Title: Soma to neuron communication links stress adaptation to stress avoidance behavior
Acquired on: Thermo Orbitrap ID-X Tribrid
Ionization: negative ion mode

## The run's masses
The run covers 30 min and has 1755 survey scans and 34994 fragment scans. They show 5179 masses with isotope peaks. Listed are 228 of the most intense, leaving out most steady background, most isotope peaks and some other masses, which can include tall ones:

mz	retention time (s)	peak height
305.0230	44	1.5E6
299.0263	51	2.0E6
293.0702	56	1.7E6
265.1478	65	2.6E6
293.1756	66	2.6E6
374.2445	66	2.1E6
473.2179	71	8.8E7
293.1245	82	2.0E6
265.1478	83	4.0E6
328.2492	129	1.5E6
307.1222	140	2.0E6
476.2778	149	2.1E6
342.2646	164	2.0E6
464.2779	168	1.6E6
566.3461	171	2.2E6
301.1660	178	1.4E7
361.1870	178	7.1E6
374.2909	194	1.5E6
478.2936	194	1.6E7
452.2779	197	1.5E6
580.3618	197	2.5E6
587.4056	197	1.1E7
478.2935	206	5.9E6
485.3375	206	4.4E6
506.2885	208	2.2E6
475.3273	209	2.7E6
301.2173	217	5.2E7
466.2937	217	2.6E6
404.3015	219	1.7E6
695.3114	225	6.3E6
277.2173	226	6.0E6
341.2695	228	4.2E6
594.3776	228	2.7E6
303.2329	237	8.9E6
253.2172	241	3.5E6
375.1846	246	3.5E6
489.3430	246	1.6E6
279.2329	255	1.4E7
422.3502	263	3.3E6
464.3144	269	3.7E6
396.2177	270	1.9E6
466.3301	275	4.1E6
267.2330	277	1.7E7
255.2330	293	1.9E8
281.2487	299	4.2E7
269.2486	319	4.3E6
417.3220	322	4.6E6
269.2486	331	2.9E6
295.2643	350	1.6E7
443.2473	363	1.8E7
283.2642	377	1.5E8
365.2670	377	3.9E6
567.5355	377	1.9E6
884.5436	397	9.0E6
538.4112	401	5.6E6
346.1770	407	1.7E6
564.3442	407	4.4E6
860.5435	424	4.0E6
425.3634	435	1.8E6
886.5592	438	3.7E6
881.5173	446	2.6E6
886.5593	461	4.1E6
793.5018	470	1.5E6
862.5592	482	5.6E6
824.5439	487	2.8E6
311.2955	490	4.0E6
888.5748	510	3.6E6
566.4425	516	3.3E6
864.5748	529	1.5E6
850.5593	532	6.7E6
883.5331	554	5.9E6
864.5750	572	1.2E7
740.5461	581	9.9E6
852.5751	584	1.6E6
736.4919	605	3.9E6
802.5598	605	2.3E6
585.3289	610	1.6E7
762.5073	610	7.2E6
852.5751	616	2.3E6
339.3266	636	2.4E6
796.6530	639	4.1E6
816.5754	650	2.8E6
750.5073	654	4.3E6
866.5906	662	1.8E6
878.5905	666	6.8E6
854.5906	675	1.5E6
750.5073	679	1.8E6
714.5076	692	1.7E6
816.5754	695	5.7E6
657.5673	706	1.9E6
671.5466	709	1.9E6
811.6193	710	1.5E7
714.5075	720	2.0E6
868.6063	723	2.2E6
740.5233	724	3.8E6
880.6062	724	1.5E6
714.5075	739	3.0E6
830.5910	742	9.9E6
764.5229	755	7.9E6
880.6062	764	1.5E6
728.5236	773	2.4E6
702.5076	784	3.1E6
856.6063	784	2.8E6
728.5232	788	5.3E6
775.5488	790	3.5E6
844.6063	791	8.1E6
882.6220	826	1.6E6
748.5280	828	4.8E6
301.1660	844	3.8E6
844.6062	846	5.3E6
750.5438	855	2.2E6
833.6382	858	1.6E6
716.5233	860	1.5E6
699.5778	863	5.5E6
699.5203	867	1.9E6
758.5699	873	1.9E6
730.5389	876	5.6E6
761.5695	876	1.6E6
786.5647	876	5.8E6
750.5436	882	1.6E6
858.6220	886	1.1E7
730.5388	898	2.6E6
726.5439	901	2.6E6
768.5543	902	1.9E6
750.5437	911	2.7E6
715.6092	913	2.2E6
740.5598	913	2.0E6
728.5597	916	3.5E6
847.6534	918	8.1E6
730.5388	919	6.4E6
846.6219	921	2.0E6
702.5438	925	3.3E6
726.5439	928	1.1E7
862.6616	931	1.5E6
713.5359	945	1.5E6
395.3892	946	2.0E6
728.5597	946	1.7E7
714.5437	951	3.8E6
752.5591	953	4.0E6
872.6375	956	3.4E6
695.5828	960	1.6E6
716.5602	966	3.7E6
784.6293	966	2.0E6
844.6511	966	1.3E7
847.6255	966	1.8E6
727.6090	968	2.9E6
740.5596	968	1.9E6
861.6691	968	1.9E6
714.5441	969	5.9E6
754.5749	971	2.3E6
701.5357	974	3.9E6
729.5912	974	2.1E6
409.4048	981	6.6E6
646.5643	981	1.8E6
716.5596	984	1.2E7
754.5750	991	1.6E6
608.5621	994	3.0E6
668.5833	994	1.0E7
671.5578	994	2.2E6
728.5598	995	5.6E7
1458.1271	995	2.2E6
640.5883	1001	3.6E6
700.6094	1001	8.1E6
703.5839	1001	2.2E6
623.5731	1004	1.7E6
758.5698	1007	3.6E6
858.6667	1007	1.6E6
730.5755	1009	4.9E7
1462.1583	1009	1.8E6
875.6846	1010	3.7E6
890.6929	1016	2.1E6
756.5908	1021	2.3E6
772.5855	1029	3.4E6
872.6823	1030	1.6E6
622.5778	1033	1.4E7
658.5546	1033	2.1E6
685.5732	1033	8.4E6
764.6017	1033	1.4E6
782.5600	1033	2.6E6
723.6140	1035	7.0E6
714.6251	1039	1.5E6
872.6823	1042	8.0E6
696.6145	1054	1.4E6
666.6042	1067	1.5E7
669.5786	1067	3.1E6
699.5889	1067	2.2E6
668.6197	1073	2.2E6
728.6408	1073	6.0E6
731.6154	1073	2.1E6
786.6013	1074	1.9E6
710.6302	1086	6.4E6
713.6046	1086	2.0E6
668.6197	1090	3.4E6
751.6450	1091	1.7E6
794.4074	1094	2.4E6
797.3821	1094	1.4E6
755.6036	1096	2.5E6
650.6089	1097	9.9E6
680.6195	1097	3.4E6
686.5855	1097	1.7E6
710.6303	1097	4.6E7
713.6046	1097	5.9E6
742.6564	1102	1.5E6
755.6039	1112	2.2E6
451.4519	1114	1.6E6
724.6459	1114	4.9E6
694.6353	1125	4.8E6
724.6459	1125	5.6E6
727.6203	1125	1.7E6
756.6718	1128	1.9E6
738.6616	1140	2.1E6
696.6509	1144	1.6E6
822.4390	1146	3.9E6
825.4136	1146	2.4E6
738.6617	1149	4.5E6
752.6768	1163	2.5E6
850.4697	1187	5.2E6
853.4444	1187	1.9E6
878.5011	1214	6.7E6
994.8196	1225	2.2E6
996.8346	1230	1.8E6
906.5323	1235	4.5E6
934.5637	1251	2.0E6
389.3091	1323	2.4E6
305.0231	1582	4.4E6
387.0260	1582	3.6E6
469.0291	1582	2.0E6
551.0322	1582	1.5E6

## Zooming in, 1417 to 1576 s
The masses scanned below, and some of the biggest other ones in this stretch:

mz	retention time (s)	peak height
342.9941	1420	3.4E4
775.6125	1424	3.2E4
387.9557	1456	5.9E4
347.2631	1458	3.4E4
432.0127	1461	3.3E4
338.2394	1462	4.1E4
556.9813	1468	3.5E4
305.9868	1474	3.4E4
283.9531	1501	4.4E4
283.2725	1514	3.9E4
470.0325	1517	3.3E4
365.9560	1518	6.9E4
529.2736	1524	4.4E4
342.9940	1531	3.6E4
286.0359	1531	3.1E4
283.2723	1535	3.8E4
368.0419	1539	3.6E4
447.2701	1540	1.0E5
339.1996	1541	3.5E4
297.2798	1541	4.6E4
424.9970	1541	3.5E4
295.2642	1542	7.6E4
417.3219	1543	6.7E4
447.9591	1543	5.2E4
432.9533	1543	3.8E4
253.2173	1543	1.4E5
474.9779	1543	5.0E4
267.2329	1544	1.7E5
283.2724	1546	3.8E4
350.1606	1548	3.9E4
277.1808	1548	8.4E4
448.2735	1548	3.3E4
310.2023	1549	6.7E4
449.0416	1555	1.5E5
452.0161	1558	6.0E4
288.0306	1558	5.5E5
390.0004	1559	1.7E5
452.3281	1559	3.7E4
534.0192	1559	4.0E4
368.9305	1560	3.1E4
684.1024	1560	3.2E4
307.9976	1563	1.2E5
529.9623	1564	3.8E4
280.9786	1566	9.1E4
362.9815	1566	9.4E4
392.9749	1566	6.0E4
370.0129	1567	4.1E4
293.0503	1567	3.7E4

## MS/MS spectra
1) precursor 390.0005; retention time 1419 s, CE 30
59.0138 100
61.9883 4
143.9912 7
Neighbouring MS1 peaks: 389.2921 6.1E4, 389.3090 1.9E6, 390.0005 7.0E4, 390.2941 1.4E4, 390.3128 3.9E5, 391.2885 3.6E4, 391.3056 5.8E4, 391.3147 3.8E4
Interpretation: Reads as salt cluster ion (C8H12NO11Na4-). Estimated probability 0.97. The spectrum may be mixed.

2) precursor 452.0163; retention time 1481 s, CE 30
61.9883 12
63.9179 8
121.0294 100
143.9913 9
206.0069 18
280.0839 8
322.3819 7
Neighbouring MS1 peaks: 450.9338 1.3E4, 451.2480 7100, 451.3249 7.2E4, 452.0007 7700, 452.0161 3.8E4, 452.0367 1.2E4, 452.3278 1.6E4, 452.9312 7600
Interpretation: No confident match or formula. The spectrum may be mixed.

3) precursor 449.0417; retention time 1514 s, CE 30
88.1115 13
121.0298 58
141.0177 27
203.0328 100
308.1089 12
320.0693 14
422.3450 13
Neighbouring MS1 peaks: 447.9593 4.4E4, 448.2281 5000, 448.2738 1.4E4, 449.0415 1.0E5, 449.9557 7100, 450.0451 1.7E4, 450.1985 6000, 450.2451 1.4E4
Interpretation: Tentative formulas, best first: C17H15N4O7P2- 0.19.

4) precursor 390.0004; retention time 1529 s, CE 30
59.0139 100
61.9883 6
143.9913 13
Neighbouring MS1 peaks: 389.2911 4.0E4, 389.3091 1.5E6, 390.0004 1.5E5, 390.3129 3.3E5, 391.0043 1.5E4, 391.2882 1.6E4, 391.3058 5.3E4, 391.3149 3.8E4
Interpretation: Reads as salt cluster ion (C8H12NO11Na4-). Estimated probability 0.97. The spectrum may be mixed.

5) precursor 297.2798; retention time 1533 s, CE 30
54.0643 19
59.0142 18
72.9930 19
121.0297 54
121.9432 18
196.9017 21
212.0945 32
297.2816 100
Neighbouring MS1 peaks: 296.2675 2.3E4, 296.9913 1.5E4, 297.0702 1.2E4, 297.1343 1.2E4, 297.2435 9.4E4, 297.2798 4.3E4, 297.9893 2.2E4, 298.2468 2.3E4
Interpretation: The ion is C19H37O2-. This scan alone may not settle the call. The spectrum may be mixed.

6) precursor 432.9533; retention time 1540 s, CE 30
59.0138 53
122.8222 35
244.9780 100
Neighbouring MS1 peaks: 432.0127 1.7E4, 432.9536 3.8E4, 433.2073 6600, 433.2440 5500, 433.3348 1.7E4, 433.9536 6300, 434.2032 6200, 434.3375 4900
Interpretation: Reads as inorganic or metal-containing ion. This scan alone may not settle the call. Estimated probability 0.78.

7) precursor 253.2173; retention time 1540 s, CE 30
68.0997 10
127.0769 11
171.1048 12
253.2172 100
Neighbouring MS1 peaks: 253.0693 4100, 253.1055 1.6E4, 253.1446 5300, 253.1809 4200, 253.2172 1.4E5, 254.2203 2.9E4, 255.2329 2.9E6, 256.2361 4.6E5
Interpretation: Tentative composition C16H29O2-. This scan alone may not settle the call.

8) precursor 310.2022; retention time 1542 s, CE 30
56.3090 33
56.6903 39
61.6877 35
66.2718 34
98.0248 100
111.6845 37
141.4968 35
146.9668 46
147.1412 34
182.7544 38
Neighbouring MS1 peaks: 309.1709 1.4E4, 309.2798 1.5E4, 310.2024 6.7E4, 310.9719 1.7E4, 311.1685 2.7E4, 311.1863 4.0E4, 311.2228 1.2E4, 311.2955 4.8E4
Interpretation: The ion is C17H28NO4-. This scan alone may not settle the call. Much of the strong signal is not assigned to this ion.

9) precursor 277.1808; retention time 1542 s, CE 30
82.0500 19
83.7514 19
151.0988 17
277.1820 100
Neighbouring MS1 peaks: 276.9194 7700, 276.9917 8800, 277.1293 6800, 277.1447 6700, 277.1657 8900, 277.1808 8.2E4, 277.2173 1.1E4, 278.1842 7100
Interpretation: The ion is C17H25O3-. This scan alone may not settle the call.

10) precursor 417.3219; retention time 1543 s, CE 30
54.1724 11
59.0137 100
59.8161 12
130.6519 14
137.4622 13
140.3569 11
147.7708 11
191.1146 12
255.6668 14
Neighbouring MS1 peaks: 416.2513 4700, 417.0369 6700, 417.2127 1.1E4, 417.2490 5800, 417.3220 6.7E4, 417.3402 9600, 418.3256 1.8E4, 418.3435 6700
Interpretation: The ion is C23H45O6-. This scan alone may not settle the call. Estimated probability 0.95.
Peak formulas, by exact mass: m/z 59.0137 C2H3O2-

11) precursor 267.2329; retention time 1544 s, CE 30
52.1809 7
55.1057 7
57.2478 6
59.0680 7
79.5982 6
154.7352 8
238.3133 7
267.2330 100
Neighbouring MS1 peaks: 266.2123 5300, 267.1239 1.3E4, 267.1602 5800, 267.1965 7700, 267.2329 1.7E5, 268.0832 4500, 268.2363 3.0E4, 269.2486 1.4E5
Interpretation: Tentative composition C17H31O2-. This scan alone may not settle the call.

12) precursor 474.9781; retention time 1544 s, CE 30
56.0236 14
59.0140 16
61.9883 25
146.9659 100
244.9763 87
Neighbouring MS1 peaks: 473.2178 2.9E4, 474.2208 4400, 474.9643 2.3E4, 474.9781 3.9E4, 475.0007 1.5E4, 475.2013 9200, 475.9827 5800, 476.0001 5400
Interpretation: Reads as inorganic or metal-containing ion. Estimated probability 0.80. The spectrum may be mixed.

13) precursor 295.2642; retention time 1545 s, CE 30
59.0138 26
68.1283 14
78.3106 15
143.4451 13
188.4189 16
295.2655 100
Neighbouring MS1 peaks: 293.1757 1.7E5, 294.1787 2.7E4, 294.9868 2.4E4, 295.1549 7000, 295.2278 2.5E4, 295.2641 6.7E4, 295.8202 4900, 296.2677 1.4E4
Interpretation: Tentative composition C19H35O2-. This scan alone may not settle the call. The spectrum may be mixed.

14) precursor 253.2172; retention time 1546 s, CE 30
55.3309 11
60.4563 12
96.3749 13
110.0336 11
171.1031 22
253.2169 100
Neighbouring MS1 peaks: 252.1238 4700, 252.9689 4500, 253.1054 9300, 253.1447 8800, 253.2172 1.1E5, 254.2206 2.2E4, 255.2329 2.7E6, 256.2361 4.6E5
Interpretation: Tentative composition C16H29O2-. This scan alone may not settle the call.

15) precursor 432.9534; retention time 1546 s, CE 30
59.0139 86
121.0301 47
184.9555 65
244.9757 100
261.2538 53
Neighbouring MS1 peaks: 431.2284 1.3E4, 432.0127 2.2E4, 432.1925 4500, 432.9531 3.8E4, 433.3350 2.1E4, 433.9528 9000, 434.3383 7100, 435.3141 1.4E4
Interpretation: Reads as inorganic or metal-containing ion. This scan alone may not settle the call. Estimated probability 0.78.

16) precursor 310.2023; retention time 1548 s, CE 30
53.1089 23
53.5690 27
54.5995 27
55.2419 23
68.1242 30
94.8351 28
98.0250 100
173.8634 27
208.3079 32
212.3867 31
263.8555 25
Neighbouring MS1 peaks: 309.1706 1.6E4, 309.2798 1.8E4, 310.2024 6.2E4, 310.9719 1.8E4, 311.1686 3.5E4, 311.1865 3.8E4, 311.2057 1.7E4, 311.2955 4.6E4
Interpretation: Tentative composition C17H28NO4-. Much of the strong signal is not assigned to this ion.

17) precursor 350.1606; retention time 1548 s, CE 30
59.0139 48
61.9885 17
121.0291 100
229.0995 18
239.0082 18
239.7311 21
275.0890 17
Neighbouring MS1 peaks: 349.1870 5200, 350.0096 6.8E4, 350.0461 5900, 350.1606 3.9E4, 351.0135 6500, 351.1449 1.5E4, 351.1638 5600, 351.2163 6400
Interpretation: Tentative composition C18H24NO6-. Estimated probability 0.89. The spectrum may be mixed.
Peak formulas, by exact mass: m/z 59.0139 C2H3O2-; m/z 121.0291 C7H5O2-

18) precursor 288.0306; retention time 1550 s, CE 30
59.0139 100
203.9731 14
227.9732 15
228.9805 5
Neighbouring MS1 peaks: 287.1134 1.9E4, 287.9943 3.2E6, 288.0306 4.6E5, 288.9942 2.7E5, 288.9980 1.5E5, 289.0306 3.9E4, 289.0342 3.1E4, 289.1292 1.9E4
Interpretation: Tentative formulas, best first: C7H15NO7PS- 0.12. The spectrum may be mixed.

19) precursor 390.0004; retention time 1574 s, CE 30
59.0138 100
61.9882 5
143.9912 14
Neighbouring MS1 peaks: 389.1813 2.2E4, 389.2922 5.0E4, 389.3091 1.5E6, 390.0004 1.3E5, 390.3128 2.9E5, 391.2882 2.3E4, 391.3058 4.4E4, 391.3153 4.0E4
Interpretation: Reads as salt cluster ion (C8H12NO11Na4-). Estimated probability 0.97. The spectrum may be mixed.

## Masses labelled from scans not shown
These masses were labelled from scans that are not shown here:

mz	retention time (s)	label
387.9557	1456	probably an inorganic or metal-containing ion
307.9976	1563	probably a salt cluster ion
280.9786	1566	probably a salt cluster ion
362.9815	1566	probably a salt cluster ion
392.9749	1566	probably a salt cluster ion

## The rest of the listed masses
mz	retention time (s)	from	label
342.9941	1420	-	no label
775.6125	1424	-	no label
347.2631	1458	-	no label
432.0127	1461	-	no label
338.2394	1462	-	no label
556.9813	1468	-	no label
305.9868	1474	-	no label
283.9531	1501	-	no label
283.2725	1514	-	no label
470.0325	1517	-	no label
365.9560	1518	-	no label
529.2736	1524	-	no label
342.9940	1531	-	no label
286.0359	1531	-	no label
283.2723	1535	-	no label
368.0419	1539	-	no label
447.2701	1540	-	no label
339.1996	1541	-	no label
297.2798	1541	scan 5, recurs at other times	probably C19H37O2- (the spectrum may be mixed) (perhaps background, or a peak's tail)
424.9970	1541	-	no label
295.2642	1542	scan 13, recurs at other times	tentatively C19H35O2- (the spectrum may be mixed) (perhaps background, or a peak's tail)
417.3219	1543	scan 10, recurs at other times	probably C23H45O6- (perhaps background, or a peak's tail)
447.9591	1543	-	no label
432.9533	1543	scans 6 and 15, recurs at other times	probably an inorganic or metal-containing ion (perhaps background, or a peak's tail)
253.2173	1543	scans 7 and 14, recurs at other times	tentatively C16H29O2- (perhaps background, or a peak's tail)
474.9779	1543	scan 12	probably an inorganic or metal-containing ion
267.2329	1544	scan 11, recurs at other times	tentatively C17H31O2- (perhaps background, or a peak's tail)
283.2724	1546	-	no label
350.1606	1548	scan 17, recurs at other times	tentatively C18H24NO6- (the spectrum may be mixed) (perhaps background, or a peak's tail)
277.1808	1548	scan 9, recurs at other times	probably C17H25O3- (perhaps background, or a peak's tail)
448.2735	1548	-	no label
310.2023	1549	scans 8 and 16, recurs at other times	probably C17H28NO4- (the spectrum may be mixed) (perhaps background, or a peak's tail)
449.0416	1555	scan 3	no label
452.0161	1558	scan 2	no label
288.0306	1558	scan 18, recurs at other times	no label (perhaps background, or a peak's tail)
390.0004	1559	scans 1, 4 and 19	probably a salt cluster ion
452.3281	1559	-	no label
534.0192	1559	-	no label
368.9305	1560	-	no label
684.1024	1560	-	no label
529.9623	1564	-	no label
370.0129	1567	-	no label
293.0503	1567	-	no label